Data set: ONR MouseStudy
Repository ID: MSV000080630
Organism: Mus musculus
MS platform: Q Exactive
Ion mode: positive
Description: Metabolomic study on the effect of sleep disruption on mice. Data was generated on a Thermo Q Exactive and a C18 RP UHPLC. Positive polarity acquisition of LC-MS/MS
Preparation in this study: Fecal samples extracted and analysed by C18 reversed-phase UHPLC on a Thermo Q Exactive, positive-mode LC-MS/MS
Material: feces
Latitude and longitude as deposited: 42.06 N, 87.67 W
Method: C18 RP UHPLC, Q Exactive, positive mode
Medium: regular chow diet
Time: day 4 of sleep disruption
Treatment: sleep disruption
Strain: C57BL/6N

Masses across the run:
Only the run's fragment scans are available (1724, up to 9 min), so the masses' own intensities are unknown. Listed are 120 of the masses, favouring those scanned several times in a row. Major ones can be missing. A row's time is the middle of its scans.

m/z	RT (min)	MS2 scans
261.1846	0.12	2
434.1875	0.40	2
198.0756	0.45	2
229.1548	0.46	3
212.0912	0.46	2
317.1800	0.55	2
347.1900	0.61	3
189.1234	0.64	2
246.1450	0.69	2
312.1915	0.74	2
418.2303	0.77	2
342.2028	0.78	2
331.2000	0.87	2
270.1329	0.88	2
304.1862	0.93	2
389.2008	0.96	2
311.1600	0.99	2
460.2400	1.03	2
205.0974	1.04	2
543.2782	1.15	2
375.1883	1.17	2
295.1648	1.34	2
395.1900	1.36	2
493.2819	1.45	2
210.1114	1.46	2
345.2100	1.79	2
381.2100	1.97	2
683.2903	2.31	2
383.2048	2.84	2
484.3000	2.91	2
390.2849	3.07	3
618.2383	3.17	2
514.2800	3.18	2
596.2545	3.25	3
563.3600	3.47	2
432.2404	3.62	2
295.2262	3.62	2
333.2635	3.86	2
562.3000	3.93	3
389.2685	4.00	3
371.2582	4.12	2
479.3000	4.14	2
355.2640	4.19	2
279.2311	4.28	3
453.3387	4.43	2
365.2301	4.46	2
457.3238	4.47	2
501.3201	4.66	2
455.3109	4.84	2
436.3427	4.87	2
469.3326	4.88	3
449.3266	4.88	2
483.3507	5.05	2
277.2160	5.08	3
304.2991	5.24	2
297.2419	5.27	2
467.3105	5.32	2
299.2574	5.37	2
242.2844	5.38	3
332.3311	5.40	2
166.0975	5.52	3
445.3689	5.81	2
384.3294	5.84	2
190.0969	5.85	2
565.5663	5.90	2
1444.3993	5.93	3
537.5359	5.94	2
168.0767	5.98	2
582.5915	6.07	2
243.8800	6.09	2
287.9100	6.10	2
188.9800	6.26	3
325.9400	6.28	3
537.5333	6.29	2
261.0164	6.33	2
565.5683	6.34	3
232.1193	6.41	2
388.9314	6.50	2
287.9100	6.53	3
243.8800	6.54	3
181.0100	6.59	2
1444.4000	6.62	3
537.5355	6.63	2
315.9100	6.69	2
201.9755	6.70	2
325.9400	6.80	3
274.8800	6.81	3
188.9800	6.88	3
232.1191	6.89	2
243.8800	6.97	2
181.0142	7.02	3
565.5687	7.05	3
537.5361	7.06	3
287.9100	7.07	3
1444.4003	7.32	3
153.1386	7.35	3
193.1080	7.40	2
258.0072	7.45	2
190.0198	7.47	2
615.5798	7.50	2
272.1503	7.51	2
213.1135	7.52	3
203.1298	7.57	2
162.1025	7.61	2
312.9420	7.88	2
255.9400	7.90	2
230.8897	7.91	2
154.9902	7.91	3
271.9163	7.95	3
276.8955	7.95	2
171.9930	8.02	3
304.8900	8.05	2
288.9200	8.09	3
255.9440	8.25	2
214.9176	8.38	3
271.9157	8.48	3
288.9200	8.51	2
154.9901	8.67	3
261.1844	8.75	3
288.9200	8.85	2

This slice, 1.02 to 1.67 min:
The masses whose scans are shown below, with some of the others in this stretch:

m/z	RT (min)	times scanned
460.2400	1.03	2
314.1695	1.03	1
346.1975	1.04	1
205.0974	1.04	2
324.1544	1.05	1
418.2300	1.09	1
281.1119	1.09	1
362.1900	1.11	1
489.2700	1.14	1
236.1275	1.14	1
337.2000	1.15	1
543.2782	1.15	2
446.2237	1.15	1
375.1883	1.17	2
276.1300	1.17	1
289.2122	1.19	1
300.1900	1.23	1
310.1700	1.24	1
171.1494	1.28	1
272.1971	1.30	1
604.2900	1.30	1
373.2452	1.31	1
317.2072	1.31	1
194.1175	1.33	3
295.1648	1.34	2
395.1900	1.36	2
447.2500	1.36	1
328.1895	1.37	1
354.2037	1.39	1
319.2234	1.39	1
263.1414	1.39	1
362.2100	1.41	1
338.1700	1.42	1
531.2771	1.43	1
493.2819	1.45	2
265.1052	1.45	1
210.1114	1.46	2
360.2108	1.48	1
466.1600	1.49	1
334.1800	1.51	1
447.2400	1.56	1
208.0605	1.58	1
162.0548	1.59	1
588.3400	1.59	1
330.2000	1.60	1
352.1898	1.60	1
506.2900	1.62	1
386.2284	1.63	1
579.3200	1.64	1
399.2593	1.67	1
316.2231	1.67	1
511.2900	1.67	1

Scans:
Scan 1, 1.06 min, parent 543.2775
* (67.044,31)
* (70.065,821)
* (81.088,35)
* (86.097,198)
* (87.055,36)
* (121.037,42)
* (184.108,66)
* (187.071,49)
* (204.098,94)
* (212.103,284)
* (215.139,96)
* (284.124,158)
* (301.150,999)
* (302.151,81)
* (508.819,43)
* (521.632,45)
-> Likely formula C23H38N6O9 ([M+H]+, ion C23H39N6O9+).
Peak assignments: 70.065 = C4H8N+; 86.097 = C5H12N+; 184.108 = C8H14N3O2+; 204.098 = C7H14N3O4+; 212.103 = C9H14N3O3+; 215.139 = C10H19N2O3+; 284.124 = C12H18N3O5+

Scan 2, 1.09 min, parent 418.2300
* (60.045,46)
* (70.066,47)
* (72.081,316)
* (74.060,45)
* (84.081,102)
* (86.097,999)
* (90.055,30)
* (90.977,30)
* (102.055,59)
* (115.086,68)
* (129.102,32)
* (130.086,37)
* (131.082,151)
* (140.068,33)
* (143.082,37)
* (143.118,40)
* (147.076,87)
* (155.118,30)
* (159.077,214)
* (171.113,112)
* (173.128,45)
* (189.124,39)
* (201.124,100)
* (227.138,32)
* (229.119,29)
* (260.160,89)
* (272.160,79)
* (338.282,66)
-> Ion formula probably C17H32N5O7+. A better scan would help confirm this.
Peak assignments: 60.045 = C2H6NO+; 70.066 = C4H8N+; 72.081 = C4H10N+; 74.060 = C3H8NO+; 84.081 = C5H10N+; 86.097 = C5H12N+; 102.055 = C4H8NO2+; 115.086 = C5H11N2O+; 131.082 = C5H11N2O2+; 143.118 = C7H15N2O+; 147.076 = C5H11N2O3+; 159.077 = C6H11N2O3+; 171.113 = C8H15N2O2+; 173.128 = C8H17N2O2+; 201.124 = C9H17N2O3+; 260.160 = C11H22N3O4+ (loss of C6H10N2O3); 272.160 = C12H22N3O4+ (loss of C5H10N2O3)

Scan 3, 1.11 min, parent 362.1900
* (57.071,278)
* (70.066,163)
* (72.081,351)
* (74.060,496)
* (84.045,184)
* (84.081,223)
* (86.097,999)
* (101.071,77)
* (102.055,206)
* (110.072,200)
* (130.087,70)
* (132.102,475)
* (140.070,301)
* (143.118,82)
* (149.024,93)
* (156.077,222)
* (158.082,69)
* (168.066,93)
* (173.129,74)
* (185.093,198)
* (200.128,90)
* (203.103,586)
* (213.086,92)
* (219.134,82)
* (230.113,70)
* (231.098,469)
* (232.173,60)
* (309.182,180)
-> Likely formula C15H27N3O7 ([M+H]+, ion C15H28N3O7+). Likely class: Polypeptides.
Structure candidates for C15H27N3O7 [M+H]+, most likely first: Thr-Glu-Leu, CC(C)CC(NC(=O)C(CCC(=O)O)NC(=O)C(N)C(C)O)C(=O)O, p=25%; Thr-Glu-Ile, CCC(C)C(NC(=O)C(CCC(=O)O)NC(=O)C(N)C(C)O)C(=O)O, p=9%; something else, p=66%
Peak assignments: 57.071 = C4H9+; 70.066 = C4H8N+; 72.081 = C4H10N+; 74.060 = C3H8NO+; 84.045 = C4H6NO+; 84.081 = C5H10N+; 86.097 = C5H12N+; 101.071 = C4H9N2O+; 102.055 = C4H8NO2+; 110.072 = C5H8N3+; 130.087 = C6H12NO2+; 132.102 = C6H14NO2+; 140.070 = C7H10NO2+; 143.118 = C7H15N2O+; 149.024 = C8H5O3+; 156.077 = C6H10N3O2+; 168.066 = C8H10NO3+ (loss of C7H18N2O4); 173.129 = C8H17N2O2+ (loss of C7H11NO5); 185.093 = C8H13N2O3+ (loss of C7H15NO4); 200.128 = C10H18NO3+ (loss of C5H10N2O4); 203.103 = C8H15N2O4+ (loss of C7H13NO3); 213.086 = C9H13N2O4+ (loss of C6H15NO3); 219.134 = C9H19N2O4+ (loss of C6H9NO3); 230.113 = C9H16N3O4+ (loss of C6H12O3); 231.098 = C9H15N2O5+ (loss of C6H13NO2)

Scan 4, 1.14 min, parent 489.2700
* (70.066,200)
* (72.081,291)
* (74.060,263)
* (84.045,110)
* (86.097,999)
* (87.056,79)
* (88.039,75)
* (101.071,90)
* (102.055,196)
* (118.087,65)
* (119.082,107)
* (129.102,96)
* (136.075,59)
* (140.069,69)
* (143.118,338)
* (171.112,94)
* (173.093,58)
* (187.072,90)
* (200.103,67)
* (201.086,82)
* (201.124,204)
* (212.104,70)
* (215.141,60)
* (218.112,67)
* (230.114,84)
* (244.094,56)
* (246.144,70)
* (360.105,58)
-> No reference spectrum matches. Formula: undetermined. By mass alone: 118.087 C5H12NO2+, 102.055 C4H8NO2+, 101.071 C4H9N2O+, 88.039 C3H6NO2+, 87.056 C3H7N2O+, 86.097 C5H12N+, 84.045 C4H6NO+, 74.060 C3H8NO+, 72.081 C4H10N+, 70.066 C4H8N+. Possible markers: 86.097 (leucine or isoleucine immonium), 70.066 (proline immonium).

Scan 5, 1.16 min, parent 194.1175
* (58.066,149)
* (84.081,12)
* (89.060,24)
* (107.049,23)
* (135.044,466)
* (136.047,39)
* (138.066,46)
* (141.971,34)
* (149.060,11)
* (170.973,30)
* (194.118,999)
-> Likely formula C11H16NO2 ([M]+, ion C11H16NO2+).
Structure candidates for C11H16NO2 [M]+, most likely first: (4-carboxyphenyl)methyl-trimethylazanium, C[N+](C)(C)Cc1ccc(C(=O)O)cc1, p=56%; (3-carboxyphenyl)methyl-trimethylazanium, C[N+](C)(C)Cc1cccc(C(=O)O)c1, p=6%; something else, p=38%
Peak assignments: 58.066 = C3H8N+ (loss of C8H8O2); 107.049 = C7H7O+ (loss of C4H9NO); 135.044 = C8H7O2+ (loss of C3H9N); 194.118 = C11H16NO2+ precursor

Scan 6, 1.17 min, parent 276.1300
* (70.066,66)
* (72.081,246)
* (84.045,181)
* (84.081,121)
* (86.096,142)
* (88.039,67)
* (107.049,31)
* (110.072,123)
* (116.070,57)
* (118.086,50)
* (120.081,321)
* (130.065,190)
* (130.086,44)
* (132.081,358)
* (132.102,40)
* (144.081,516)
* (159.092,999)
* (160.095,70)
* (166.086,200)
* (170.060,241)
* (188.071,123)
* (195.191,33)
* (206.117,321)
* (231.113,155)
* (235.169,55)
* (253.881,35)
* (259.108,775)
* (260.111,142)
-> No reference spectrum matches. Formula: undetermined. By mass alone: 132.081 C9H10N+, 120.081 C8H10N+, 116.070 C5H10NO2+, 88.039 C3H6NO2+, 86.096 C5H12N+, 84.081 C5H10N+, 84.045 C4H6NO+, 72.081 C4H10N+, 70.066 C4H8N+. Possible markers: 120.081 (phenylalanine immonium), 84.045 (glutamate or glutamine fragment).

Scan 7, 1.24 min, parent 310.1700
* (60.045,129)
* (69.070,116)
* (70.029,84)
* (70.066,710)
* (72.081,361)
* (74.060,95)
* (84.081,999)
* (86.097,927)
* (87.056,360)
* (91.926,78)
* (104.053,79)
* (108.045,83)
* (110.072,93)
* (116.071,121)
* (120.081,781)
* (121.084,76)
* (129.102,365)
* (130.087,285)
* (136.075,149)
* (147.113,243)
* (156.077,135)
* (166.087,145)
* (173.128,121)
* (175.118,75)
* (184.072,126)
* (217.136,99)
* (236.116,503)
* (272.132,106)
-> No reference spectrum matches. Formula: undetermined. By mass alone: 120.081 C8H10N+, 116.071 C5H10NO2+, 87.056 C3H7N2O+, 86.097 C5H12N+, 84.081 C5H10N+, 74.060 C3H8NO+, 72.081 C4H10N+, 70.066 C4H8N+, 70.029 C3H4NO+, 69.070 C5H9+, 60.045 C2H6NO+. Possible markers: 120.081 (phenylalanine immonium), 84.081 (lysine or pipecolate immonium), 70.066 (proline immonium).

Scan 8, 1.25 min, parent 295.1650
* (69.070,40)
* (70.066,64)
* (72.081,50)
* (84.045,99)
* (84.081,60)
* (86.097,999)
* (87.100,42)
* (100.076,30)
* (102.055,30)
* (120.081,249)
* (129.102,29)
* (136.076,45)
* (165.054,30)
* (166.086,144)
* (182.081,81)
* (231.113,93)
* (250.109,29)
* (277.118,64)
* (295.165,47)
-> [M+H]+ of C15H22N2O4; a weak lead is H-Leu-Tyr-OH, CC(C)CC(N)C(=O)NC(Cc1ccc(O)cc1)C(=O)O or something close to it. Likely class: Carboxylic acids and derivatives.
Peak assignments: 69.070 = C5H9+; 70.066 = C4H8N+; 72.081 = C4H10N+; 84.045 = C4H6NO+; 84.081 = C5H10N+; 86.097 = C5H12N+; 120.081 = C8H10N+ (loss of C7H13NO4); 136.076 = C8H10NO+ (loss of C7H13NO3); 166.086 = C9H12NO2+ (loss of C6H11NO2); 182.081 = C9H12NO3+ (loss of C6H11NO); 231.113 = C13H15N2O2+; 295.165 = C15H23N2O4+ precursor

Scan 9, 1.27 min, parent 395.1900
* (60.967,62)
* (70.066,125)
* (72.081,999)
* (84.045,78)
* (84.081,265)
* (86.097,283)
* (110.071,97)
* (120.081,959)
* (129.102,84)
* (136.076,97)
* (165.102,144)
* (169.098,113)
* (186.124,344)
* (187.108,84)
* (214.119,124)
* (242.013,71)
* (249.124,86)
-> [M+H]+ of C18H26N4O6; probably Phe-Gln-Thr, CC(O)C(NC(=O)C(CCC(N)=O)NC(=O)C(N)Cc1ccccc1)C(=O)O or a near isomer. Likely class: Polypeptides.
Peak assignments: 70.066 = C4H8N+; 72.081 = C4H10N+; 84.045 = C4H6NO+; 84.081 = C5H10N+; 86.097 = C5H12N+; 110.071 = C5H8N3+; 120.081 = C8H10N+; 129.102 = C6H13N2O+; 136.076 = C8H10NO+; 165.102 = C9H13N2O+; 169.098 = C8H13N2O2+; 186.124 = C8H16N3O2+; 187.108 = C8H15N2O3+; 214.119 = C9H16N3O3+ (loss of C9H11NO3); 249.124 = C13H17N2O3+ (loss of C5H10N2O3)

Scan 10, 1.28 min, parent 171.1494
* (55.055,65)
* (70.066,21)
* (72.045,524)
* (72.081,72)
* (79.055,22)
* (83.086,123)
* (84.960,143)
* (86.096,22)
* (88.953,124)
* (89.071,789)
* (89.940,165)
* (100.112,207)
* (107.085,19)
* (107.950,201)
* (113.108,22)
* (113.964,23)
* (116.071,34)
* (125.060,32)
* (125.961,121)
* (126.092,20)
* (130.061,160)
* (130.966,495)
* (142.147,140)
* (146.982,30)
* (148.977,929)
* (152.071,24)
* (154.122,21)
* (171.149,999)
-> Ion formula probably C9H19N2O+.

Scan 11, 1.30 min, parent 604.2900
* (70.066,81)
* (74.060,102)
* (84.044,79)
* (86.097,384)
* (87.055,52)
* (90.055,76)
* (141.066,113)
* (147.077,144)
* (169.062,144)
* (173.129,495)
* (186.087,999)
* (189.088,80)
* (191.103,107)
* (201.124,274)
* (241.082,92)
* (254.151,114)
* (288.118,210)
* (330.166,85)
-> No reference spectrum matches. Formula: undetermined. By mass alone: 90.055 C3H8NO2+, 87.055 C3H7N2O+, 86.097 C5H12N+, 84.044 C4H6NO+, 74.060 C3H8NO+, 70.066 C4H8N+. Possible markers: 86.097 (leucine or isoleucine immonium).

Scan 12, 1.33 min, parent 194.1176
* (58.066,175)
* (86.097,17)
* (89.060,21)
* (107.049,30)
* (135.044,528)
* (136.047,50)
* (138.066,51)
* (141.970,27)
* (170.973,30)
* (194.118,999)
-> Likely formula C11H16NO2 ([M]+, ion C11H16NO2+).
Structure candidates for C11H16NO2 [M]+, most likely first: (4-carboxyphenyl)methyl-trimethylazanium, C[N+](C)(C)Cc1ccc(C(=O)O)cc1, p=56%; (3-carboxyphenyl)methyl-trimethylazanium, C[N+](C)(C)Cc1cccc(C(=O)O)c1, p=6%; something else, p=38%
Peak assignments: 58.066 = C3H8N+ (loss of C8H8O2); 107.049 = C7H7O+ (loss of C4H9NO); 135.044 = C8H7O2+ (loss of C3H9N); 194.118 = C11H16NO2+ precursor

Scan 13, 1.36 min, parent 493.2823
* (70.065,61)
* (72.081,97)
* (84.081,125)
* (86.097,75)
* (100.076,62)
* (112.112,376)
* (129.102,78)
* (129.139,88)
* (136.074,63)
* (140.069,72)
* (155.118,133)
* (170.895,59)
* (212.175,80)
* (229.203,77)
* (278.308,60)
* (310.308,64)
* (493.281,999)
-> Likely formula C28H36N4O4 ([M+H]+, ion C28H37N4O4+).
Structure candidates for C28H36N4O4 [M+H]+, most likely first: O=C1C2c3cc(ccc3OC2c2ccc(O)cc2)C2CC(O)=NCCCN1CCCCNCCCN2, p=50%; O=C1CC2NCCCNCCCCN(CCCN1)C(=O)C=Cc1ccc(O)c(c1)Oc1ccc2cc1, p=8%; O=C1CC2NCCCNCCCCN(CCCN1)C(=O)C1c3c(cccc32)OC1c1ccc(O)cc1, p=4%; something else, p=38%
Peak assignments: 70.065 = C4H8N+; 72.081 = C4H10N+; 84.081 = C5H10N+; 86.097 = C5H12N+; 100.076 = C5H10NO+; 112.112 = C7H14N+; 129.102 = C6H13N2O+; 129.139 = C7H17N2+; 140.069 = C5H8N4O+•; 155.118 = C8H15N2O+; 212.175 = C11H22N3O+; 229.203 = C11H25N4O+; 493.281 = C28H37N4O4+ precursor

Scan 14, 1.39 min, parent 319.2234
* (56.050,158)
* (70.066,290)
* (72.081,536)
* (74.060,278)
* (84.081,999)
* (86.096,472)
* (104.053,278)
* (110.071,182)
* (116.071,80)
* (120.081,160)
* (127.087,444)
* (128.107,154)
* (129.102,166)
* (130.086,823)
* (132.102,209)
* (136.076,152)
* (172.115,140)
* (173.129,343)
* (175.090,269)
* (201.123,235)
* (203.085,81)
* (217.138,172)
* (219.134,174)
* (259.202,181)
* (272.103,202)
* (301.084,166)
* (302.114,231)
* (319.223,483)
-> Likely formula C15H30N2O5 ([M+H]+, ion C15H31N2O5+).
Structure candidates, most likely first: Pegvaliase, COCCOCCCCCC(=O)NCCCCC(N)C(=O)O as [M+H]+, p=8%; Glu-C10:0, CCCCCCCCCC(=O)NC(CCC(=O)O)C(=O)O as [M+NH4]+, p=3%; something else, p=89%
Peak assignments: 56.050 = C3H6N+; 70.066 = C4H8N+; 72.081 = C4H10N+; 74.060 = C3H8NO+; 84.081 = C5H10N+; 86.096 = C5H12N+; 116.071 = C5H10NO2+; 120.081 = C8H10N+; 127.087 = C6H11N2O+ (loss of C9H20O4); 128.107 = C7H14NO+ (loss of C8H17NO4); 129.102 = C6H13N2O+ (loss of C9H18O4); 130.086 = C6H12NO2+ (loss of C9H19NO3); 132.102 = C6H14NO2+ (loss of C9H17NO3); 136.076 = C8H10NO+; 173.129 = C8H17N2O2+ (loss of C7H14O3); 201.123 = C9H17N2O3+ (loss of C6H14O2); 219.134 = C9H19N2O4+ (loss of C6H12O); 259.202 = C13H27N2O3+ (loss of C2H4O2); 319.223 = C15H31N2O5+ precursor

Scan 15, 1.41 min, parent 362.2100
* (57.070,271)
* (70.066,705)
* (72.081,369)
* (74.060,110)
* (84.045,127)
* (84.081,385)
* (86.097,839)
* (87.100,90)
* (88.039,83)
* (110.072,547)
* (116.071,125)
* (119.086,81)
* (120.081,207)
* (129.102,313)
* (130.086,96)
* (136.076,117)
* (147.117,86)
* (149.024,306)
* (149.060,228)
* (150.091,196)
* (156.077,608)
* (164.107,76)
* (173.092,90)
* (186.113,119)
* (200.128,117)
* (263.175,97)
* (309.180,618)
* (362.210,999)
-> Ion formula probably C19H28N3O4+.
Peak assignments: 57.070 = C4H9+; 70.066 = C4H8N+; 72.081 = C4H10N+; 74.060 = C3H8NO+; 84.045 = C4H6NO+; 84.081 = C5H10N+; 86.097 = C5H12N+; 88.039 = C3H6NO2+; 110.072 = C5H8N3+; 116.071 = C5H10NO2+; 119.086 = C9H11+; 120.081 = C8H10N+; 129.102 = C6H13N2O+; 130.086 = C6H12NO2+; 136.076 = C8H10NO+; 147.117 = C11H15+; 149.024 = C8H5O3+; 149.060 = C9H9O2+; 150.091 = C9H12NO+; 156.077 = C6H10N3O2+; 164.107 = C10H14NO+ (loss of C9H14N2O3); 173.092 = C7H13N2O3+ (loss of C12H15NO); 186.113 = C9H16NO3+ (loss of C10H12N2O); 200.128 = C10H18NO3+ (loss of C9H10N2O); 263.175 = C15H23N2O2+ (loss of C4H5NO2); 309.180 = C16H25N2O4+ (loss of C3H3N); 362.210 = C19H28N3O4+ precursor

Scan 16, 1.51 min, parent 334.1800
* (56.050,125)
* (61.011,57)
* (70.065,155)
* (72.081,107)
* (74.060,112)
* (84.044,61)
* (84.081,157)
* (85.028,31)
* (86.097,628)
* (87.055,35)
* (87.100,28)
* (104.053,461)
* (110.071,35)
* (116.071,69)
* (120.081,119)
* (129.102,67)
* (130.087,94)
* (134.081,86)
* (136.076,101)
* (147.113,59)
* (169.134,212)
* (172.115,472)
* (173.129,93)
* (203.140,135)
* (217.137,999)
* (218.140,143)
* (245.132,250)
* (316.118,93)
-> [M+H]+ of C14H27N3O4S; a weak lead is Met-Leu-Ala, CSCCC(N)C(=O)NC(CC(C)C)C(=O)NC(C)C(=O)O or something close to it.
Structure candidates for C14H27N3O4S [M+H]+, most likely first: Met-Leu-Ala, CSCCC(N)C(=O)NC(CC(C)C)C(=O)NC(C)C(=O)O, p=14%; Met-Ile-Ala, CCC(C)C(NC(=O)C(N)CCSC)C(=O)NC(C)C(=O)O, p=9%; something else, p=77%
Peak assignments: 56.050 = C3H6N+; 61.011 = C2H5S+; 70.065 = C4H8N+; 72.081 = C4H10N+; 74.060 = C3H8NO+; 84.044 = C4H6NO+; 84.081 = C5H10N+; 86.097 = C5H12N+; 104.053 = C4H10NS+; 116.071 = C5H10NO2+; 120.081 = C8H10N+; 129.102 = C6H13N2O+; 130.087 = C6H12NO2+; 134.081 = C5H12NO3+; 136.076 = C8H10NO+; 147.113 = C6H15N2O2+ (loss of C8H13NO2S); 169.134 = C9H17N2O+ (loss of C5H11NO3S); 172.115 = C9H18NS+ (loss of C5H10N2O4); 173.129 = C8H17N2O2+ (loss of C6H11NO2S); 203.140 = C9H19N2O3+ (loss of C5H9NOS); 217.137 = C10H21N2OS+ (loss of C4H7NO3); 245.132 = C11H21N2O2S+ (loss of C3H7NO2)

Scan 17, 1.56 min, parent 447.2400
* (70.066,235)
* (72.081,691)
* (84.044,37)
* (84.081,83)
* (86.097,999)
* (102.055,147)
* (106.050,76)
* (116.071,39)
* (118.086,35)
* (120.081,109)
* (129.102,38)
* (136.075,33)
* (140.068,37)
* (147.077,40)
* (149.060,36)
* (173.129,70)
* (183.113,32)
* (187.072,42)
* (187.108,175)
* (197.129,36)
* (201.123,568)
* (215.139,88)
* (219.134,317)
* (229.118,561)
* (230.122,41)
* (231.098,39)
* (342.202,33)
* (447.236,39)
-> Likely formula C19H34N4O8 ([M+H]+, ion C19H35N4O8+).
Peak assignments: 70.066 = C4H8N+; 72.081 = C4H10N+; 84.081 = C5H10N+; 86.097 = C5H12N+; 102.055 = C4H8NO2+; 106.050 = C3H8NO3+; 120.081 = C8H10N+; 173.129 = C8H17N2O2+; 187.072 = C7H11N2O4+; 187.108 = C8H15N2O3+; 201.123 = C9H17N2O3+; 215.139 = C10H19N2O3+; 219.134 = C9H19N2O4+; 229.118 = C10H17N2O4+

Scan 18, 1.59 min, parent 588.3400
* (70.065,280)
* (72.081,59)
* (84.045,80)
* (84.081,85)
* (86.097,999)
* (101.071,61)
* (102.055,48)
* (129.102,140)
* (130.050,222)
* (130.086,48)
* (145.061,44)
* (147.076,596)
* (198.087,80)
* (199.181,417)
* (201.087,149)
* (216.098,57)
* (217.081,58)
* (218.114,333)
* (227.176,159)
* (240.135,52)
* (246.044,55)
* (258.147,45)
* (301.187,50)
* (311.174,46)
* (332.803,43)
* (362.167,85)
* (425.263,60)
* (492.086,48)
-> Likely formula C25H45N7O9 ([M+H]+, ion C25H46N7O9+). Likely class: Polypeptides.
Peak assignments: 70.065 = C4H8N+; 72.081 = C4H10N+; 84.045 = C4H6NO+; 84.081 = C5H10N+; 86.097 = C5H12N+; 101.071 = C4H9N2O+; 102.055 = C4H8NO2+; 129.102 = C6H13N2O+; 130.050 = C5H8NO3+; 130.086 = C6H12NO2+; 145.061 = C5H9N2O3+; 147.076 = C5H11N2O3+; 198.087 = C8H12N3O3+; 199.181 = C11H23N2O+; 201.087 = C8H13N2O4+; 217.081 = C8H13N2O5+; 227.176 = C12H23N2O2+; 240.135 = C11H18N3O3+; 301.187 = C13H25N4O4+; 362.167 = C13H24N5O7+

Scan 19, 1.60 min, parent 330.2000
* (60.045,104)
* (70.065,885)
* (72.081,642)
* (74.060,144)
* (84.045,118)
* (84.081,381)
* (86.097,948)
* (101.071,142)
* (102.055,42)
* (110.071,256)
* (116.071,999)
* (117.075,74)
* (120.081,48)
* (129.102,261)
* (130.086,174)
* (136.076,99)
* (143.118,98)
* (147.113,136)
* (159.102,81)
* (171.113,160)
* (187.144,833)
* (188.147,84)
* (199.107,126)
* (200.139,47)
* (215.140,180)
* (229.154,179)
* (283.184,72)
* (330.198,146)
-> Likely formula C15H27N3O5 ([M+H]+, ion C15H28N3O5+). Likely class: Carboxylic acids and derivatives.
Structure candidates for C15H27N3O5 [M+H]+, most likely first: Thr-Ile-Pro, CCC(C)C(NC(=O)C(N)C(C)O)C(=O)N1CCCC1C(=O)O, p=10%; Thr-Leu-Pro, CC(C)CC(NC(=O)C(N)C(C)O)C(=O)N1CCCC1C(=O)O, p=7%; something else, p=83%
Peak assignments: 60.045 = C2H6NO+; 70.065 = C4H8N+; 72.081 = C4H10N+; 74.060 = C3H8NO+; 84.045 = C4H6NO+; 84.081 = C5H10N+; 86.097 = C5H12N+; 101.071 = C4H9N2O+; 102.055 = C4H8NO2+; 110.071 = C5H8N3+; 116.071 = C5H10NO2+; 120.081 = C8H10N+; 129.102 = C6H13N2O+; 130.086 = C6H12NO2+; 136.076 = C8H10NO+ (loss of C7H18N2O4); 143.118 = C7H15N2O+ (loss of C8H13NO4); 147.113 = C6H15N2O2+ (loss of C9H13NO3); 159.102 = C8H15O3+ (loss of C7H13N3O2); 171.113 = C8H15N2O2+ (loss of C7H13NO3); 187.144 = C9H19N2O2+ (loss of C6H9NO3); 199.107 = C9H15N2O3+ (loss of C6H13NO2); 200.139 = C9H18N3O2+ (loss of C6H10O3); 215.140 = C10H19N2O3+ (loss of C5H9NO2); 229.154 = C11H21N2O3+ (loss of C4H7NO2)

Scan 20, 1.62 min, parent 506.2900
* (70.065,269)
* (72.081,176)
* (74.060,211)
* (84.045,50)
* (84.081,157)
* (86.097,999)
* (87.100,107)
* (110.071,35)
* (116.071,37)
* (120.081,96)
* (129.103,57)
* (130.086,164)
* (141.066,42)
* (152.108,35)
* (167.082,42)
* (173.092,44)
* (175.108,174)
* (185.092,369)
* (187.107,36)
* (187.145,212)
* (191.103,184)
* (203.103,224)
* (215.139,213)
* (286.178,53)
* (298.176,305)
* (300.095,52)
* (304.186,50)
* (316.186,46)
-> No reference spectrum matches. Formula: undetermined. By mass alone: 120.081 C8H10N+, 86.097 C5H12N+, 84.081 C5H10N+, 84.045 C4H6NO+, 74.060 C3H8NO+, 72.081 C4H10N+, 70.065 C4H8N+. Possible markers: 86.097 (leucine or isoleucine immonium), 84.081 (lysine or pipecolate immonium), 70.065 (proline immonium).

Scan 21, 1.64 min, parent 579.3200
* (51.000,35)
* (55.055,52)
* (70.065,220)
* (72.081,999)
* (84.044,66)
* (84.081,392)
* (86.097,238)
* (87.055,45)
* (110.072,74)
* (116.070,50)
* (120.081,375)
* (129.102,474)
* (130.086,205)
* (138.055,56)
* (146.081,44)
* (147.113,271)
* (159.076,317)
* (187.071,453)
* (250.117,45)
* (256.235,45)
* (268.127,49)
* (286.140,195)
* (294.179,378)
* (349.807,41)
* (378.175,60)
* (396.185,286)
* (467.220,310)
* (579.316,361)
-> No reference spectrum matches. Formula: undetermined. By mass alone: 120.081 C8H10N+, 86.097 C5H12N+, 84.081 C5H10N+, 84.044 C4H6NO+, 72.081 C4H10N+, 70.065 C4H8N+, 55.055 C4H7+. Possible markers: 120.081 (phenylalanine immonium), 86.097 (leucine or isoleucine immonium), 84.081 (lysine or pipecolate immonium).

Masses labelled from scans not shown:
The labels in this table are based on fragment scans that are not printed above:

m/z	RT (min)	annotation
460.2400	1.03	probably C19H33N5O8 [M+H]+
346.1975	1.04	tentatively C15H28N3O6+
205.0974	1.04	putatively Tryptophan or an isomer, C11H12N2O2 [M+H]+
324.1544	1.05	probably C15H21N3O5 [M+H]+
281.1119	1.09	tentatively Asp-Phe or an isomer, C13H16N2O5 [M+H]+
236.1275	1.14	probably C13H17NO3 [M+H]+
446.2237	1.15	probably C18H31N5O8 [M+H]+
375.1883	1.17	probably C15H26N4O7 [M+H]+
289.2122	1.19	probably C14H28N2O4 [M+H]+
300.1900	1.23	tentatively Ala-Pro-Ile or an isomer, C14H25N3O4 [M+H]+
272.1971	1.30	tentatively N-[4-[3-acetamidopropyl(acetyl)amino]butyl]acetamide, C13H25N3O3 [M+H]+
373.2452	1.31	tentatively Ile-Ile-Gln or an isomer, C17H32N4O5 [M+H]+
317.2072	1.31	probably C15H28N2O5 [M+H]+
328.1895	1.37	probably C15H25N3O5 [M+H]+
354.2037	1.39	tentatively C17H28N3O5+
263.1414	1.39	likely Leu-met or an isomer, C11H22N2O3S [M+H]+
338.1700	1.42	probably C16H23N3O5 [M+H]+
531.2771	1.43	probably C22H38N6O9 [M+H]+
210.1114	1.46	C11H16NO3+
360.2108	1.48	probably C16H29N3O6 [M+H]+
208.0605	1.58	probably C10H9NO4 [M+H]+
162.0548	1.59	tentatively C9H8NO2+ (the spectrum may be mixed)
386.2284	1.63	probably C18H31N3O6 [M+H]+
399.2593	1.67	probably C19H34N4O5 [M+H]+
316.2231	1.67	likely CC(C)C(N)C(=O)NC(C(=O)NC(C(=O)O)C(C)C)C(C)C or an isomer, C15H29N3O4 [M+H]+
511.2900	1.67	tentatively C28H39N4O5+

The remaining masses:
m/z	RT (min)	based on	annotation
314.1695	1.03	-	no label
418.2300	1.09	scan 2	tentatively C17H32N5O7+
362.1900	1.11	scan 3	probably C15H27N3O7 [M+H]+
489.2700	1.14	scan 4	no label
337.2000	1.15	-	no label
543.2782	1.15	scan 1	probably C23H38N6O9 [M+H]+
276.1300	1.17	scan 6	no label
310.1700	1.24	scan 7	no label
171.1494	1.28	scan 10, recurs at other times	tentatively C9H19N2O+ (perhaps background, or a peak's tail)
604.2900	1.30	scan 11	no label
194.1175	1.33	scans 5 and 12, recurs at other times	probably C11H16NO2 [M]+ (perhaps background, or a peak's tail)
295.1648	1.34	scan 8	tentatively H-Leu-Tyr-OH or an isomer, C15H22N2O4 [M+H]+
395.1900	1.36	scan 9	likely Phe-Gln-Thr or an isomer, C18H26N4O6 [M+H]+
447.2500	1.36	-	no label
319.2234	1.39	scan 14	probably C15H30N2O5 [M+H]+
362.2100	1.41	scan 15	tentatively C19H28N3O4+
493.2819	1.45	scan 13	probably C28H36N4O4 [M+H]+
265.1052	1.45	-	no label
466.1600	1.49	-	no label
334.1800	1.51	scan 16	tentatively Met-Leu-Ala or an isomer, C14H27N3O4S [M+H]+
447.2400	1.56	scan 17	probably C19H34N4O8 [M+H]+
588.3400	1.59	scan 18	probably C25H45N7O9 [M+H]+
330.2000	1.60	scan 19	probably C15H27N3O5 [M+H]+
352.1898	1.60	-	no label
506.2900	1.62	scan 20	no label
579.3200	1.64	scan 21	no label